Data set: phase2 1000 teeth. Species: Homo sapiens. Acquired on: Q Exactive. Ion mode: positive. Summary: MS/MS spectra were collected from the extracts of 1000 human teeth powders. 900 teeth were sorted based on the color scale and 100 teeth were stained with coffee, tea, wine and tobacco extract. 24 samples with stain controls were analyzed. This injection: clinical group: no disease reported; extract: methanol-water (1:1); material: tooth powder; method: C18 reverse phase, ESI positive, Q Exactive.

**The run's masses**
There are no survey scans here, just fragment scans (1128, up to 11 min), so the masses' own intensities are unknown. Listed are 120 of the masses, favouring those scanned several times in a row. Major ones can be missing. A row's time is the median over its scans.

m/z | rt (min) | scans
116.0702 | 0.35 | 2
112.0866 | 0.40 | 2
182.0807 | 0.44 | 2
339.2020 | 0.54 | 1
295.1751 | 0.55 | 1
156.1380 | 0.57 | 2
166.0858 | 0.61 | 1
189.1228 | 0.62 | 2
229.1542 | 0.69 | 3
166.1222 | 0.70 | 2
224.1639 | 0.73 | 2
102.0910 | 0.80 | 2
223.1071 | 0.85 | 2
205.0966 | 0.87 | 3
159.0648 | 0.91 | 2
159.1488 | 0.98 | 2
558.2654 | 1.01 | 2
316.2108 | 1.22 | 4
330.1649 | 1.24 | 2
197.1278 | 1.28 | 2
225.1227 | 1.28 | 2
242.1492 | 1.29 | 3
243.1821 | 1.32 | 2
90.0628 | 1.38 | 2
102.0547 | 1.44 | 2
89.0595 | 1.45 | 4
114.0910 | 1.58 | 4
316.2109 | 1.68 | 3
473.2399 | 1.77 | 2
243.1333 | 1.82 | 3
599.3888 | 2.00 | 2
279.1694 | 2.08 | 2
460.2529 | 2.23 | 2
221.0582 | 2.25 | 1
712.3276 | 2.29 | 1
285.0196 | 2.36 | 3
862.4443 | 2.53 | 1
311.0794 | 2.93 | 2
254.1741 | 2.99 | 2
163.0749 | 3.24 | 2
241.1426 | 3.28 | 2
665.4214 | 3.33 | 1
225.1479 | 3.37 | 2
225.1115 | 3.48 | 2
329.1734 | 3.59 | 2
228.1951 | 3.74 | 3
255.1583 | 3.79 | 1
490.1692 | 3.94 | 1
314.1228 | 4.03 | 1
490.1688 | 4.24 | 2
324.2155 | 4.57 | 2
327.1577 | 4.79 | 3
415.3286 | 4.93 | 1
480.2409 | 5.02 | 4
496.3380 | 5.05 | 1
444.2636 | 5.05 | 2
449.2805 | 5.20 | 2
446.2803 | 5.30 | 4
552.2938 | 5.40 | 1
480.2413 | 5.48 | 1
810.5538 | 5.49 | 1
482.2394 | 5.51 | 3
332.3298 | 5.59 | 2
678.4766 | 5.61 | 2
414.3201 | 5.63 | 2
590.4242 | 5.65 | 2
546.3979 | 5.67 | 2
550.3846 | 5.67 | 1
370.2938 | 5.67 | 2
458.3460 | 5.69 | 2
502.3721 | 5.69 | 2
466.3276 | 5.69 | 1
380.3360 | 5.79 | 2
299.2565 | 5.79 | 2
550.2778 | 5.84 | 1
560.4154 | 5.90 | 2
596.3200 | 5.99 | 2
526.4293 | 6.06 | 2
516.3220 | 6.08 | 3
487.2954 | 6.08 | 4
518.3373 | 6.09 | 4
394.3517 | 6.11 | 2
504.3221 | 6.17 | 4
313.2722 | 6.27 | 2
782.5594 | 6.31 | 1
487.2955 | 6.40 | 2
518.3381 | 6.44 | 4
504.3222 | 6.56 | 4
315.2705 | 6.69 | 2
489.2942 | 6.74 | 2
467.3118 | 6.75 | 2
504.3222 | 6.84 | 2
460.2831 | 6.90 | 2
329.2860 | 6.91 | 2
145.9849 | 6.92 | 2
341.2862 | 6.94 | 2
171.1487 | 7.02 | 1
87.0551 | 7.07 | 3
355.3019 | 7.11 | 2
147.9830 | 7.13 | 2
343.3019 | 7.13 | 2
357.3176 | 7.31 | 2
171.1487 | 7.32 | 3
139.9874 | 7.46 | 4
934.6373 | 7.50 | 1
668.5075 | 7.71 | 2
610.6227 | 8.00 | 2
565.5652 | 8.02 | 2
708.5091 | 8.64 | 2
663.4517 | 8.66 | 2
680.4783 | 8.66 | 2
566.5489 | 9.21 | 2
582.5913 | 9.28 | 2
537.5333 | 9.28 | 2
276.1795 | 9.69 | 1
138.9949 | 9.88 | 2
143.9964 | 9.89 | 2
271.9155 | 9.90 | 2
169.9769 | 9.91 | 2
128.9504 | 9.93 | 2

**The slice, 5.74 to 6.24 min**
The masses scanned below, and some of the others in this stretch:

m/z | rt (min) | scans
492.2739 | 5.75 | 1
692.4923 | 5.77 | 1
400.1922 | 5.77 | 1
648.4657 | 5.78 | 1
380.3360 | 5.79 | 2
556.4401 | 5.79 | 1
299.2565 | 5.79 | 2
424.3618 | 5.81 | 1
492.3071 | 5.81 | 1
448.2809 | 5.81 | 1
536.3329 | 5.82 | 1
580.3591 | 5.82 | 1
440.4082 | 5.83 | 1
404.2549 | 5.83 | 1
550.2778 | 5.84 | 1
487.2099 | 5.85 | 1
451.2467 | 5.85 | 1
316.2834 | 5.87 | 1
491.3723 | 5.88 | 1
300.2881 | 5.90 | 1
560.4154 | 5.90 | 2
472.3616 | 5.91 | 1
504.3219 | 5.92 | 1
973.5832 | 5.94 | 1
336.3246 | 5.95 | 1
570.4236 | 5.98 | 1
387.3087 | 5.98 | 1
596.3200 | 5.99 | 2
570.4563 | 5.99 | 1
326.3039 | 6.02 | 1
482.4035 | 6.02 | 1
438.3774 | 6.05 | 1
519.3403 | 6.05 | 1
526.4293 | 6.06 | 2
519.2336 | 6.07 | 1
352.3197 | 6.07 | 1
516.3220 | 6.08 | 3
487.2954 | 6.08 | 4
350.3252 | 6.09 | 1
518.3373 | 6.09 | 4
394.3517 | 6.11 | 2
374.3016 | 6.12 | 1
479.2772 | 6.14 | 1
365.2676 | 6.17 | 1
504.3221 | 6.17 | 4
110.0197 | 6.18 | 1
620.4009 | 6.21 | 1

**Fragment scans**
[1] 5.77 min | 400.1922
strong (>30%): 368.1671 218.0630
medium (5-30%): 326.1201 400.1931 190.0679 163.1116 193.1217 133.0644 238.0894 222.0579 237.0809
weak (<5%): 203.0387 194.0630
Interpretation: Losses from the precursor: CH4O to 368.1671. Tentative formulas, best first: C23H30NO3S+, score 0.86. Top candidate: [M+H]+ of C23H29NO3S. Under C23H30NO3S+: peaks explained: 368.1671 C22H26NO2S+, 326.1201 C19H20NO2S+, 238.0894 C12H16NO2S+, 222.0579 C11H12NO2S+, 218.0630 C12H12NOS+, 194.0630 C10H12NOS+, 193.1217 C12H17O2+, 190.0679 C11H12NS+, 163.1116 C11H15O+, 133.0644 C9H9O+.

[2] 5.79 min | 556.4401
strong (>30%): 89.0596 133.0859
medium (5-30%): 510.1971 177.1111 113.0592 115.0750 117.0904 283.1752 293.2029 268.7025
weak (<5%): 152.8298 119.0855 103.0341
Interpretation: Likely Octaethylene glycol monododecyl ether, CCCCCCCCCCCCOCCOCCOCCOCCOCCOCCOCCOCCO or a close isomer (C28H58O9, [M+NH4]+). Class: Organooxygen compounds.
Peaks: 283.1752 = C12H27O7+; 177.1111 = C8H17O4+; 133.0859 = C6H13O3+; 119.0855 = C9H11+; 117.0904 = C6H13O2+; 115.0750 = C6H11O2+; 113.0592 = C6H9O2+; 89.0596 = C4H9O2+

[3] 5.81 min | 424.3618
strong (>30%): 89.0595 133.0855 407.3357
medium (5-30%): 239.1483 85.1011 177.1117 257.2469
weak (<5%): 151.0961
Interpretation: Likely Laureth-5, CCCCCCCCCCCCOCCOCCOCCOCCOCCO or a close isomer (C22H46O6, [M+NH4]+). Class: Organooxygen compounds.
Peaks: 407.3357 = C22H47O6+ (NH3 lost); 239.1483 = C10H23O6+; 151.0961 = C6H15O4+; 85.1011 = C6H13+

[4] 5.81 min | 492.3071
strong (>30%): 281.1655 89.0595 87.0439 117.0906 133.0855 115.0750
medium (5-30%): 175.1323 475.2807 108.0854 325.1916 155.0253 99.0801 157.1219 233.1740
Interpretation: Likely formula C25H43ClO6 ([M+NH4]+, ion C25H47ClNO6+). This scan alone may not settle the call.
Candidates for C25H43ClO6 [M+NH4]+, with the chance of each: 11% CCCCCCCCCc1ccc(OCCOCCOCCOCCOCCO)c(Cl)c1 (in silico); 4% CCCCCCC(C)(C)c1ccc(OCCOCCOCCOCCOCCO)c(Cl)c1 (in silico); 85% not listed
Peaks: 475.2807 = C25H44ClO6+ (NH3 lost); 233.1740 = C12H25O4+; 175.1323 = C9H19O3+; 157.1219 = C9H17O2+; 155.0253 = C8H8ClO+; 117.0906 = C6H13O2+; 115.0750 = C6H11O2+; 99.0801 = C6H11O+; 87.0439 = C4H7O2+

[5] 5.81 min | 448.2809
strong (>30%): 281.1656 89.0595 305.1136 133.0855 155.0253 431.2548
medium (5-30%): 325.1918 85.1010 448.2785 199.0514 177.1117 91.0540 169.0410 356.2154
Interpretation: Likely formula C23H39ClO5 ([M+NH4]+, ion C23H43ClNO5+).
Peaks: 448.2785 = C23H43ClNO5+ precursor; 431.2548 = C23H40ClO5+ (NH3 lost); 305.1136 = C14H22ClO5+; 199.0514 = C10H12ClO2+; 169.0410 = C9H10ClO+; 155.0253 = C8H8ClO+; 91.0540 = C7H7+; 85.1010 = C6H13+

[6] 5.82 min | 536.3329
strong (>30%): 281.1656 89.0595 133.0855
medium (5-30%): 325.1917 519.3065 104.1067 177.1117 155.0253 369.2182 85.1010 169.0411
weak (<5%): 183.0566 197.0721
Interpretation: Losses from the precursor: NH3 to 519.3065. Fragments with one fitting formula: 133.0855 C6H13O3+, 104.1067 C5H14NO+, 89.0595 C4H9O2+, 85.1010 C6H13+.

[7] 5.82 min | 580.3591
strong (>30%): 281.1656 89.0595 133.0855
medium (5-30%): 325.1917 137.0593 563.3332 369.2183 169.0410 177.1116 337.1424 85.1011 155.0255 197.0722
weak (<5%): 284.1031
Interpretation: Likely formula C29H51ClO8 ([M+NH4]+, ion C29H55ClNO8+).
Candidates for C29H51ClO8 [M+NH4]+, with the chance of each: 16% CCCCCCCCCc1ccc(OCCOCCOCCOCCOCCOCCOCCO)c(Cl)c1 (in silico); 84% not listed
Peaks: 563.3332 = C29H52ClO8+ (NH3 lost); 284.1031 = C14H19ClNO3+; 281.1656 = C17H26ClO+; 197.0722 = C11H14ClO+; 169.0410 = C9H10ClO+; 155.0255 = C8H8ClO+; 137.0593 = C8H9O2+; 85.1011 = C6H13+

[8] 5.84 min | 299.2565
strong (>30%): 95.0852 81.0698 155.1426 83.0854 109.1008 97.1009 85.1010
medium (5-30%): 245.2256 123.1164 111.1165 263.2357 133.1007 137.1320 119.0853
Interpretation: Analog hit: FA 18:2 | [M+H]+ | delta +18.0106 | +H2O. That gives C18H35O3+. Reads as water added: a hydrated form, or a less dehydrated ion of the same compound. The formula is firmer than the structure.
Peaks: 263.2357 = C18H31O+ (2 H2O lost); 245.2256 = C18H29+ (3 H2O lost); 155.1426 = C10H19O+; 137.1320 = C10H17+; 133.1007 = C10H13+; 123.1164 = C9H15+; 119.0853 = C9H11+; 111.1165 = C8H15+; 109.1008 = C8H13+; 97.1009 = C7H13+; 95.0852 = C7H11+; 85.1010 = C6H13+; 83.0854 = C6H11+; 81.0698 = C6H9+

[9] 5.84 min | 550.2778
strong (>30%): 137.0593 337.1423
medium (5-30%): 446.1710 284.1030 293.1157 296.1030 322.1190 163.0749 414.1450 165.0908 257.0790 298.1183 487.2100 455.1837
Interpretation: Best ion formula, uncertain: C32H40NO7+.
Peaks: 487.2100 = C30H31O6+; 455.1837 = C29H27O5+; 446.1710 = C27H26O6+•; 337.1423 = C21H21O4+; 293.1157 = C19H17O3+; 284.1030 = C17H16O4+•; 165.0908 = C10H13O2+; 163.0749 = C10H11O2+; 137.0593 = C8H9O2+

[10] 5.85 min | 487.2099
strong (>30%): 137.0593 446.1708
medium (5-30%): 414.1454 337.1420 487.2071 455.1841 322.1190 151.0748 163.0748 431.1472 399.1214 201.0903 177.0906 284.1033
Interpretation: Best ion formula, uncertain: C30H31O6+.
Peaks: 487.2071 = C30H31O6+ precursor; 455.1841 = C29H27O5+ (CH4O lost); 446.1708 = C27H26O6+•; 431.1472 = C26H23O6+ (C4H8 lost); 414.1454 = C26H22O5+•; 399.1214 = C25H19O5+ (C5H12O lost); 337.1420 = C21H21O4+; 322.1190 = C20H18O4+•; 201.0903 = C13H13O2+; 177.0906 = C11H13O2+; 163.0748 = C10H11O2+; 151.0748 = C9H11O2+; 137.0593 = C8H9O2+

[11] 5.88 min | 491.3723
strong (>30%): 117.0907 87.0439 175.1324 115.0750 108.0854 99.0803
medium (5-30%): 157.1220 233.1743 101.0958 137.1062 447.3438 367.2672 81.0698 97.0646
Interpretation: Fragments with one fitting formula: 157.1220 C9H17O2+, 117.0907 C6H13O2+, 115.0750 C6H11O2+, 101.0958 C6H13O+, 99.0803 C6H11O+, 97.0646 C6H9O+, 87.0439 C4H7O2+, 81.0698 C6H9+. Tentative formulas, best first: C30H51O5+, score 0.36.

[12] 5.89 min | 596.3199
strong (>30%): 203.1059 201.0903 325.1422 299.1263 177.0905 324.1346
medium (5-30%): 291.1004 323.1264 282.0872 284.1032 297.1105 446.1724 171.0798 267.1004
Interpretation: Tentative formulas, best first: C34H46NO8+, score 0.78; C29H51NNaO8S+, score 0.10. Under C34H46NO8+: peaks explained: 325.1422 C20H21O4+, 323.1264 C20H19O4+, 299.1263 C18H19O4+, 297.1105 C18H17O4+, 291.1004 C19H15O3+, 267.1004 C17H15O3+, 203.1059 C13H15O2+, 201.0903 C13H13O2+, 177.0905 C11H13O2+, 171.0798 C12H11O+.

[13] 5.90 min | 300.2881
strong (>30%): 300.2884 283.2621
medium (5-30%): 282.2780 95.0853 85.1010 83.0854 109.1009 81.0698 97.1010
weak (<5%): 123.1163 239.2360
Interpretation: Likely Palmitoylethanolamide, CCCCCCCCCCCCCCCC(=O)NCCO or a close isomer (C18H37NO2, [M+H]+). Class: Organonitrogen compounds.
Peaks: 300.2884 = C18H38NO2+ precursor; 283.2621 = C18H35O2+ (NH3 lost); 282.2780 = C18H36NO+ (H2O lost); 239.2360 = C16H31O+ (C2H7NO lost); 123.1163 = C9H15+; 109.1009 = C8H13+; 97.1010 = C7H13+; 95.0853 = C7H11+; 85.1010 = C6H13+; 83.0854 = C6H11+; 81.0698 = C6H9+

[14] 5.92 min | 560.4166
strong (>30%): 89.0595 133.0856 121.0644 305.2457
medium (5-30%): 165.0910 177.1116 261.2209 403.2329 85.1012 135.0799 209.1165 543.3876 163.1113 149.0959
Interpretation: Likely formula C30H54O8 ([M+NH4]+, ion C30H58NO8+).
Peaks: 543.3876 = C30H55O8+ (NH3 lost); 403.2329 = C20H35O8+; 305.2457 = C20H33O2+; 261.2209 = C18H29O+; 209.1165 = C12H17O3+; 165.0910 = C10H13O2+; 163.1113 = C11H15O+; 149.0959 = C10H13O+; 135.0799 = C9H11O+; 121.0644 = C8H9O+; 85.1012 = C6H13+

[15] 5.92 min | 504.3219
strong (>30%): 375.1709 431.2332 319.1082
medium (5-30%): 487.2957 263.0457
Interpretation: Tentatively CC(C)(C)c1cc2c(c(C(C)(C)C)c1)OP(=O)(O)Oc1c(cc(C(C)(C)C)cc1C(C)(C)C)C2 (C29H43O4P, [M+NH4]+).
Candidates for C29H43O4P [M+NH4]+, with the chance of each: 63% CC(C)(C)c1cc2c(c(C(C)(C)C)c1)OP(=O)(O)Oc1c(cc(C(C)(C)C)cc1C(C)(C)C)C2; 37% not listed
Peaks: 487.2957 = C29H44O4P+ (NH3 lost); 431.2332 = C25H36O4P+ (C4H11N lost); 375.1709 = C21H28O4P+; 319.1082 = C17H20O4P+; 263.0457 = C13H12O4P+

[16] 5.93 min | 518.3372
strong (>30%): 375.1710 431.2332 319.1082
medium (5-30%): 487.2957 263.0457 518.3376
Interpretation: Losses from the precursor: CH5N to 487.2957. Tentative formulas, best first: C30H49NO4P+, score 0.40.

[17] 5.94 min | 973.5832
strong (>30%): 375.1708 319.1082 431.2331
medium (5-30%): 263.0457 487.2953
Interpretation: Elutes with scan 15, and the two masses fit one molecule, C29H43O4P, as [M+NH4]+ there and [2M+H]+ here. So this ion is probably C58H87O8P2+.
Peaks: 431.2331 = C25H36O4P+; 375.1708 = C21H28O4P+; 319.1082 = C17H20O4P+; 263.0457 = C13H12O4P+

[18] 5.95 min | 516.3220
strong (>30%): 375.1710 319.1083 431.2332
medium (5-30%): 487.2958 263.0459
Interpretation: Best ion formula, uncertain: C32H42N3O3+. This scan alone may not settle the call.

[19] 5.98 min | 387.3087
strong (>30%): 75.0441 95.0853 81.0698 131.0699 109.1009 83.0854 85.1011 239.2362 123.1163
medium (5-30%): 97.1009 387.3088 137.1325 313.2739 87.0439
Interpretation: Likely formula C22H42O5 ([M+H]+, ion C22H43O5+).
Candidates for C22H44O6 [M+H-H2O]+, with the chance of each: 5% [3-(2,3-dihydroxypropoxy)-2-hydroxypropyl] hexadecanoate, CCCCCCCCCCCCCCCC(=O)OCC(O)COCC(O)CO; 95% not listed
Peaks: 387.3088 = C22H43O5+ precursor; 313.2739 = C19H37O3+ (C3H6O2 lost); 239.2362 = C16H31O+; 137.1325 = C10H17+; 131.0699 = C6H11O3+; 123.1163 = C9H15+; 109.1009 = C8H13+; 97.1009 = C7H13+; 95.0853 = C7H11+; 87.0439 = C4H7O2+; 85.1011 = C6H13+; 83.0854 = C6H11+; 81.0698 = C6H9+; 75.0441 = C3H7O2+

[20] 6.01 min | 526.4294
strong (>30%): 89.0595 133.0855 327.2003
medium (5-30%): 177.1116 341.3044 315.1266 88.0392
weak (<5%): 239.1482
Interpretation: Likely formula C27H56O8 ([M+NH4]+, ion C27H60NO8+). Class: Organooxygen compounds.
Candidates for C27H56O8 [M+NH4]+, with the chance of each: 19% CCCCCCCCCCCCCOCCOCCOCCOCCOCCOCCOCCO; 10% CCCCCCCCCCCC(C)OCCOCCOCCOCCOCCOCCOCCO (in silico); 71% not listed
Peaks: 327.2003 = C14H31O8+; 239.1482 = C10H23O6+

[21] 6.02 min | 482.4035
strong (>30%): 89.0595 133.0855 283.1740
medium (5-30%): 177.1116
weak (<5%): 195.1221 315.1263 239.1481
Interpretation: Likely formula C25H52O7 ([M+NH4]+, ion C25H56NO7+). Class: Organooxygen compounds.
Candidates for C25H52O7 [M+NH4]+, with the chance of each: 27% CCCCCCCCCCCCCOCCOCCOCCOCCOCCOCCO; 8% CCCCCCCCCCCC(C)OCCOCCOCCOCCOCCOCCO (in silico); 65% not listed
Peaks: 283.1740 = C12H27O7+; 239.1481 = C10H23O6+; 195.1221 = C8H19O5+

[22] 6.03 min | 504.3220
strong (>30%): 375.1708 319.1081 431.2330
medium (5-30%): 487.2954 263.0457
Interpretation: Tentatively CC(C)(C)c1cc2c(c(C(C)(C)C)c1)OP(=O)(O)Oc1c(cc(C(C)(C)C)cc1C(C)(C)C)C2 (C29H43O4P, [M+NH4]+).
Candidates for C29H43O4P [M+NH4]+, with the chance of each: 63% CC(C)(C)c1cc2c(c(C(C)(C)C)c1)OP(=O)(O)Oc1c(cc(C(C)(C)C)cc1C(C)(C)C)C2; 37% not listed
Peaks: 487.2954 = C29H44O4P+ (NH3 lost); 431.2330 = C25H36O4P+ (C4H11N lost); 375.1708 = C21H28O4P+; 319.1081 = C17H20O4P+; 263.0457 = C13H12O4P+

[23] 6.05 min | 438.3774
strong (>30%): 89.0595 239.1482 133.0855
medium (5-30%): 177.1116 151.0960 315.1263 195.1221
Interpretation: Likely formula C23H48O6 ([M+NH4]+, ion C23H52NO6+). Class: Organooxygen compounds.
Candidates for C23H48O6 [M+NH4]+, with the chance of each: 20% 2-[2-[2-[2-(2-tridecoxyethoxy)ethoxy]ethoxy]ethoxy]ethanol, CCCCCCCCCCCCCOCCOCCOCCOCCOCCO; 11% CCCCCCCCCCCC(C)OCCOCCOCCOCCOCCO (in silico); 69% not listed
Peaks: 239.1482 = C10H23O6+; 195.1221 = C8H19O5+; 151.0960 = C6H15O4+

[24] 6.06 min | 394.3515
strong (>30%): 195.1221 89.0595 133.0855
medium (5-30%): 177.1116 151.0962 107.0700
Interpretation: Likely formula C21H44O5 ([M+NH4]+, ion C21H48NO5+). Class: Organooxygen compounds.
Candidates for C21H44O5 [M+NH4]+, with the chance of each: 13% 2-[2-[2-(2-tridecoxyethoxy)ethoxy]ethoxy]ethanol, CCCCCCCCCCCCCOCCOCCOCCOCCO; 6% 2-[2-[2-(2-tridecan-7-yloxyethoxy)ethoxy]ethoxy]ethanol, CCCCCCC(CCCCCC)OCCOCCOCCOCCO; 4% CCCCCCCCCCCC(C)OCCOCCOCCOCCO (in silico); 77% not listed
Peaks: 195.1221 = C8H19O5+; 151.0962 = C6H15O4+; 107.0700 = C4H11O3+

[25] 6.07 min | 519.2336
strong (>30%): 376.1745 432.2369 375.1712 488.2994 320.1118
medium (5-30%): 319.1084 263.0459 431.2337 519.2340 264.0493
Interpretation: Composition C29H36NaO7+; not identified further. Another ion of the same compound would help confirm this. Much of the strong signal is not assigned to this ion.

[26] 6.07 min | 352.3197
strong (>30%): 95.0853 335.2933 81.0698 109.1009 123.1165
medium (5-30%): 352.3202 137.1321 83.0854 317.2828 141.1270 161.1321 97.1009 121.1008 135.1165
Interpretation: Tentatively the lipid FA 22:3 (C22H38O2, [M+NH4]+).
Peaks: 352.3202 = C22H42NO2+ precursor; 335.2933 = C22H39O2+ (NH3 lost); 317.2828 = C22H37O+ (H2O + NH3 lost); 161.1321 = C12H17+; 141.1270 = C9H17O+; 137.1321 = C10H17+; 135.1165 = C10H15+; 123.1165 = C9H15+; 121.1008 = C9H13+; 109.1009 = C8H13+; 97.1009 = C7H13+; 95.0853 = C7H11+; 83.0854 = C6H11+; 81.0698 = C6H9+

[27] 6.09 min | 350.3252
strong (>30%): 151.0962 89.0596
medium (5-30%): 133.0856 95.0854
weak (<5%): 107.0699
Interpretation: Tentatively 2-[2-(2-tridecoxyethoxy)ethoxy]ethanol, CCCCCCCCCCCCCOCCOCCOCCO or a related isomer (C19H40O4, [M+NH4]+).
Peaks: 151.0962 = C6H15O4+; 107.0699 = C4H11O3+; 95.0854 = C7H11+

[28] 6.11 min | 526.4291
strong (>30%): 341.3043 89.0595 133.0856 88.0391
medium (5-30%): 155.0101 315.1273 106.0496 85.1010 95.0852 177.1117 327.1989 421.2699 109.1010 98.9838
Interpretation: Best ion formula, uncertain: C27H60NO8+.
Peaks: 109.1010 = C8H13+; 95.0852 = C7H11+; 85.1010 = C6H13+

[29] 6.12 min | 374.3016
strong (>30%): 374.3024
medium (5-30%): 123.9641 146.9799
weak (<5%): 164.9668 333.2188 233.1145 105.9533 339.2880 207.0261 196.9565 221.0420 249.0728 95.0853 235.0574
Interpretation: Composition C22H41NNaO2+; not identified further. Another ion of the same compound would help confirm this.

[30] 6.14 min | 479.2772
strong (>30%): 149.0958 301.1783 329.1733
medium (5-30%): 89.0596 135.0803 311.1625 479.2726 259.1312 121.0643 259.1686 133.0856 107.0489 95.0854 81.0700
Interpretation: Likely formula C30H38O5 ([M+H]+, ion C30H39O5+).
Peaks: 479.2726 = C30H39O5+ precursor; 329.1733 = C20H25O4+; 311.1625 = C20H23O3+; 301.1783 = C19H25O3+; 259.1686 = C17H23O2+; 259.1312 = C16H19O3+; 149.0958 = C10H13O+; 135.0803 = C9H11O+; 121.0643 = C8H9O+; 107.0489 = C7H7O+; 95.0854 = C7H11+; 81.0700 = C6H9+

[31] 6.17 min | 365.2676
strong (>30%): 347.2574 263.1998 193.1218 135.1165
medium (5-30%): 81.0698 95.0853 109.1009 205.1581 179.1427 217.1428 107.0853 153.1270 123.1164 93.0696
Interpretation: Composition C22H37O4+; not identified further.
Peaks: 347.2574 = C22H35O3+ (H2O lost); 263.1998 = C17H27O2+; 217.1428 = C11H21O4+; 205.1581 = C14H21O+; 193.1218 = C12H17O2+; 179.1427 = C12H19O+; 153.1270 = C10H17O+; 135.1165 = C10H15+; 123.1164 = C9H15+; 109.1009 = C8H13+; 107.0853 = C8H11+; 95.0853 = C7H11+; 93.0696 = C7H9+; 81.0698 = C6H9+

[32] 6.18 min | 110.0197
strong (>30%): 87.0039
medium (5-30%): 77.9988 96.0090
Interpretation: Likely inorganic or metal-containing ion. This scan alone may not settle the call.

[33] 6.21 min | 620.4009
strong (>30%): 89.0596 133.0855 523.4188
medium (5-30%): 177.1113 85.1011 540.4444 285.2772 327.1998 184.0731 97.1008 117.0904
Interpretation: Likely CCCCCCCCCCCCCCOCCOCCOCCOCCOCCOCCOCCOS(=O)(=O)O or a close isomer (C28H58O11S, [M+NH4]+). Class: Organic sulfuric acids and derivatives.
Peaks: 523.4188 = C28H59O8+ (H3NO3S lost); 327.1998 = C14H31O8+; 285.2772 = C18H37O2+; 177.1113 = C8H17O4+; 133.0855 = C6H13O3+; 117.0904 = C6H13O2+; 97.1008 = C7H13+; 89.0596 = C4H9O2+; 85.1011 = C6H13+

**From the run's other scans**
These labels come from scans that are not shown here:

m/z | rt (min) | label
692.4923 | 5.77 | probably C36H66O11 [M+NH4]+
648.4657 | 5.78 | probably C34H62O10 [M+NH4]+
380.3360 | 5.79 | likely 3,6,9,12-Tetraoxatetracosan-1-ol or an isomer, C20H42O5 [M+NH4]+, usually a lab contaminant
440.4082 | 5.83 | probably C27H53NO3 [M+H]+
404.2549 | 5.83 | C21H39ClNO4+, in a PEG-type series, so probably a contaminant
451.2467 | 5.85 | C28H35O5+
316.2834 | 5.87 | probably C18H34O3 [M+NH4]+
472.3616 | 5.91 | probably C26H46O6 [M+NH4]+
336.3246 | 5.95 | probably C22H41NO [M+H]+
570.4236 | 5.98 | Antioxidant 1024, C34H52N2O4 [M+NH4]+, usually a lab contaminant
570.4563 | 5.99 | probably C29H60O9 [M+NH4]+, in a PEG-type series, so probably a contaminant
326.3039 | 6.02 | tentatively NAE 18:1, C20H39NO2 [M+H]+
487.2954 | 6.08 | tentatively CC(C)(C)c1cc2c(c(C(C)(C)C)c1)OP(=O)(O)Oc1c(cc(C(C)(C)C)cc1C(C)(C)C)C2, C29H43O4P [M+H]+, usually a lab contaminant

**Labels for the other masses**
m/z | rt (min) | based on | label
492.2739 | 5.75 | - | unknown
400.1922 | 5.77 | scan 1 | unknown
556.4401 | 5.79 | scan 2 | likely Octaethylene glycol monododecyl ether or an isomer, C28H58O9 [M+NH4]+, usually a lab contaminant
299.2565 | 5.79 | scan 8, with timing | probably [M+H]+ of the molecule that gives 316.2834 (C18H34O3)
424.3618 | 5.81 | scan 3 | likely Laureth-5 or an isomer, C22H46O6 [M+NH4]+, usually a lab contaminant
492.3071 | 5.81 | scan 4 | probably C25H43ClO6 [M+NH4]+, in a PEG-type series, so probably a contaminant
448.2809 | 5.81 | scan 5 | probably C23H39ClO5 [M+NH4]+, in a PEG-type series, so probably a contaminant
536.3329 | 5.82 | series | probably a PEG-type polymer or detergent, in a series 44.026 Da apart in neutral mass
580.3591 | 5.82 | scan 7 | probably C29H51ClO8 [M+NH4]+, in a PEG-type series, so probably a contaminant
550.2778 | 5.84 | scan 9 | tentatively C32H40NO7+
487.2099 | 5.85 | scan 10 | tentatively C30H31O6+
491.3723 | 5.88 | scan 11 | unknown
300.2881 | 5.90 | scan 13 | likely Palmitoylethanolamide or an isomer, C18H37NO2 [M+H]+
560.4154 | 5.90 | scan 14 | probably C30H54O8 [M+NH4]+
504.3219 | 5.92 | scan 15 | tentatively CC(C)(C)c1cc2c(c(C(C)(C)C)c1)OP(=O)(O)Oc1c(cc(C(C)(C)C)cc1C(C)(C)C)C2, C29H43O4P [M+NH4]+, usually a lab contaminant
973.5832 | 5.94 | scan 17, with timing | probably [2M+H]+ of the molecule that gives 504.3219 (C29H43O4P), usually a lab contaminant
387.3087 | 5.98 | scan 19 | probably C22H42O5 [M+H]+
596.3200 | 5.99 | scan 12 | unknown
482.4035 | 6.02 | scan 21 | probably C25H52O7 [M+NH4]+, in a PEG-type series, so probably a contaminant
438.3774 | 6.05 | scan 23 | probably C23H48O6 [M+NH4]+, in a PEG-type series, so probably a contaminant
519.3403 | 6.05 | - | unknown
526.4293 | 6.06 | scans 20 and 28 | probably C27H56O8 [M+NH4]+, in a PEG-type series, so probably a contaminant
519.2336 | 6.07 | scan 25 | probably C29H36NaO7+ (the spectrum may be mixed)
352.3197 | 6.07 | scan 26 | tentatively FA 22:3, C22H38O2 [M+NH4]+
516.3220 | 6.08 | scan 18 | tentatively C32H42N3O3+
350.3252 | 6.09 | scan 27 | tentatively 2-[2-(2-tridecoxyethoxy)ethoxy]ethanol or an isomer, C19H40O4 [M+NH4]+, usually a lab contaminant
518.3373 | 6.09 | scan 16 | unknown
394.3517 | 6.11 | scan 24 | probably C21H44O5 [M+NH4]+, in a PEG-type series, so probably a contaminant
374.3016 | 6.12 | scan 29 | probably C22H41NNaO2+
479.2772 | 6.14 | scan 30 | probably C30H38O5 [M+H]+
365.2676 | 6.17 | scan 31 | C22H37O4+
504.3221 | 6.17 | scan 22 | tentatively CC(C)(C)c1cc2c(c(C(C)(C)C)c1)OP(=O)(O)Oc1c(cc(C(C)(C)C)cc1C(C)(C)C)C2, C29H43O4P [M+NH4]+, usually a lab contaminant
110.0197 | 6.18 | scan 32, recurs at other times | probably an inorganic or metal-containing ion (perhaps background, or a peak's tail)
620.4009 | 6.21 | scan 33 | likely CCCCCCCCCCCCCCOCCOCCOCCOCCOCCOCCOCCOS(=O)(=O)O or an isomer, C28H58O11S [M+NH4]+, usually a lab contaminant

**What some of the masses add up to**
- At 5.87 min, 2 masses probably come from one molecule, C18H34O3: 316.2834 [M+NH4]+ and 299.2565 [M+H]+.
- At 5.92 min, 2 masses probably come from one molecule, tentatively CC(C)(C)c1cc2c(c(C(C)(C)C)c1)OP(=O)(O)Oc1c(cc(C(C)(C)C)cc1C(C)(C)C)C2 (C29H43O4P), usually a lab contaminant: 504.3219 [M+NH4]+ and 973.5832 [2M+H]+.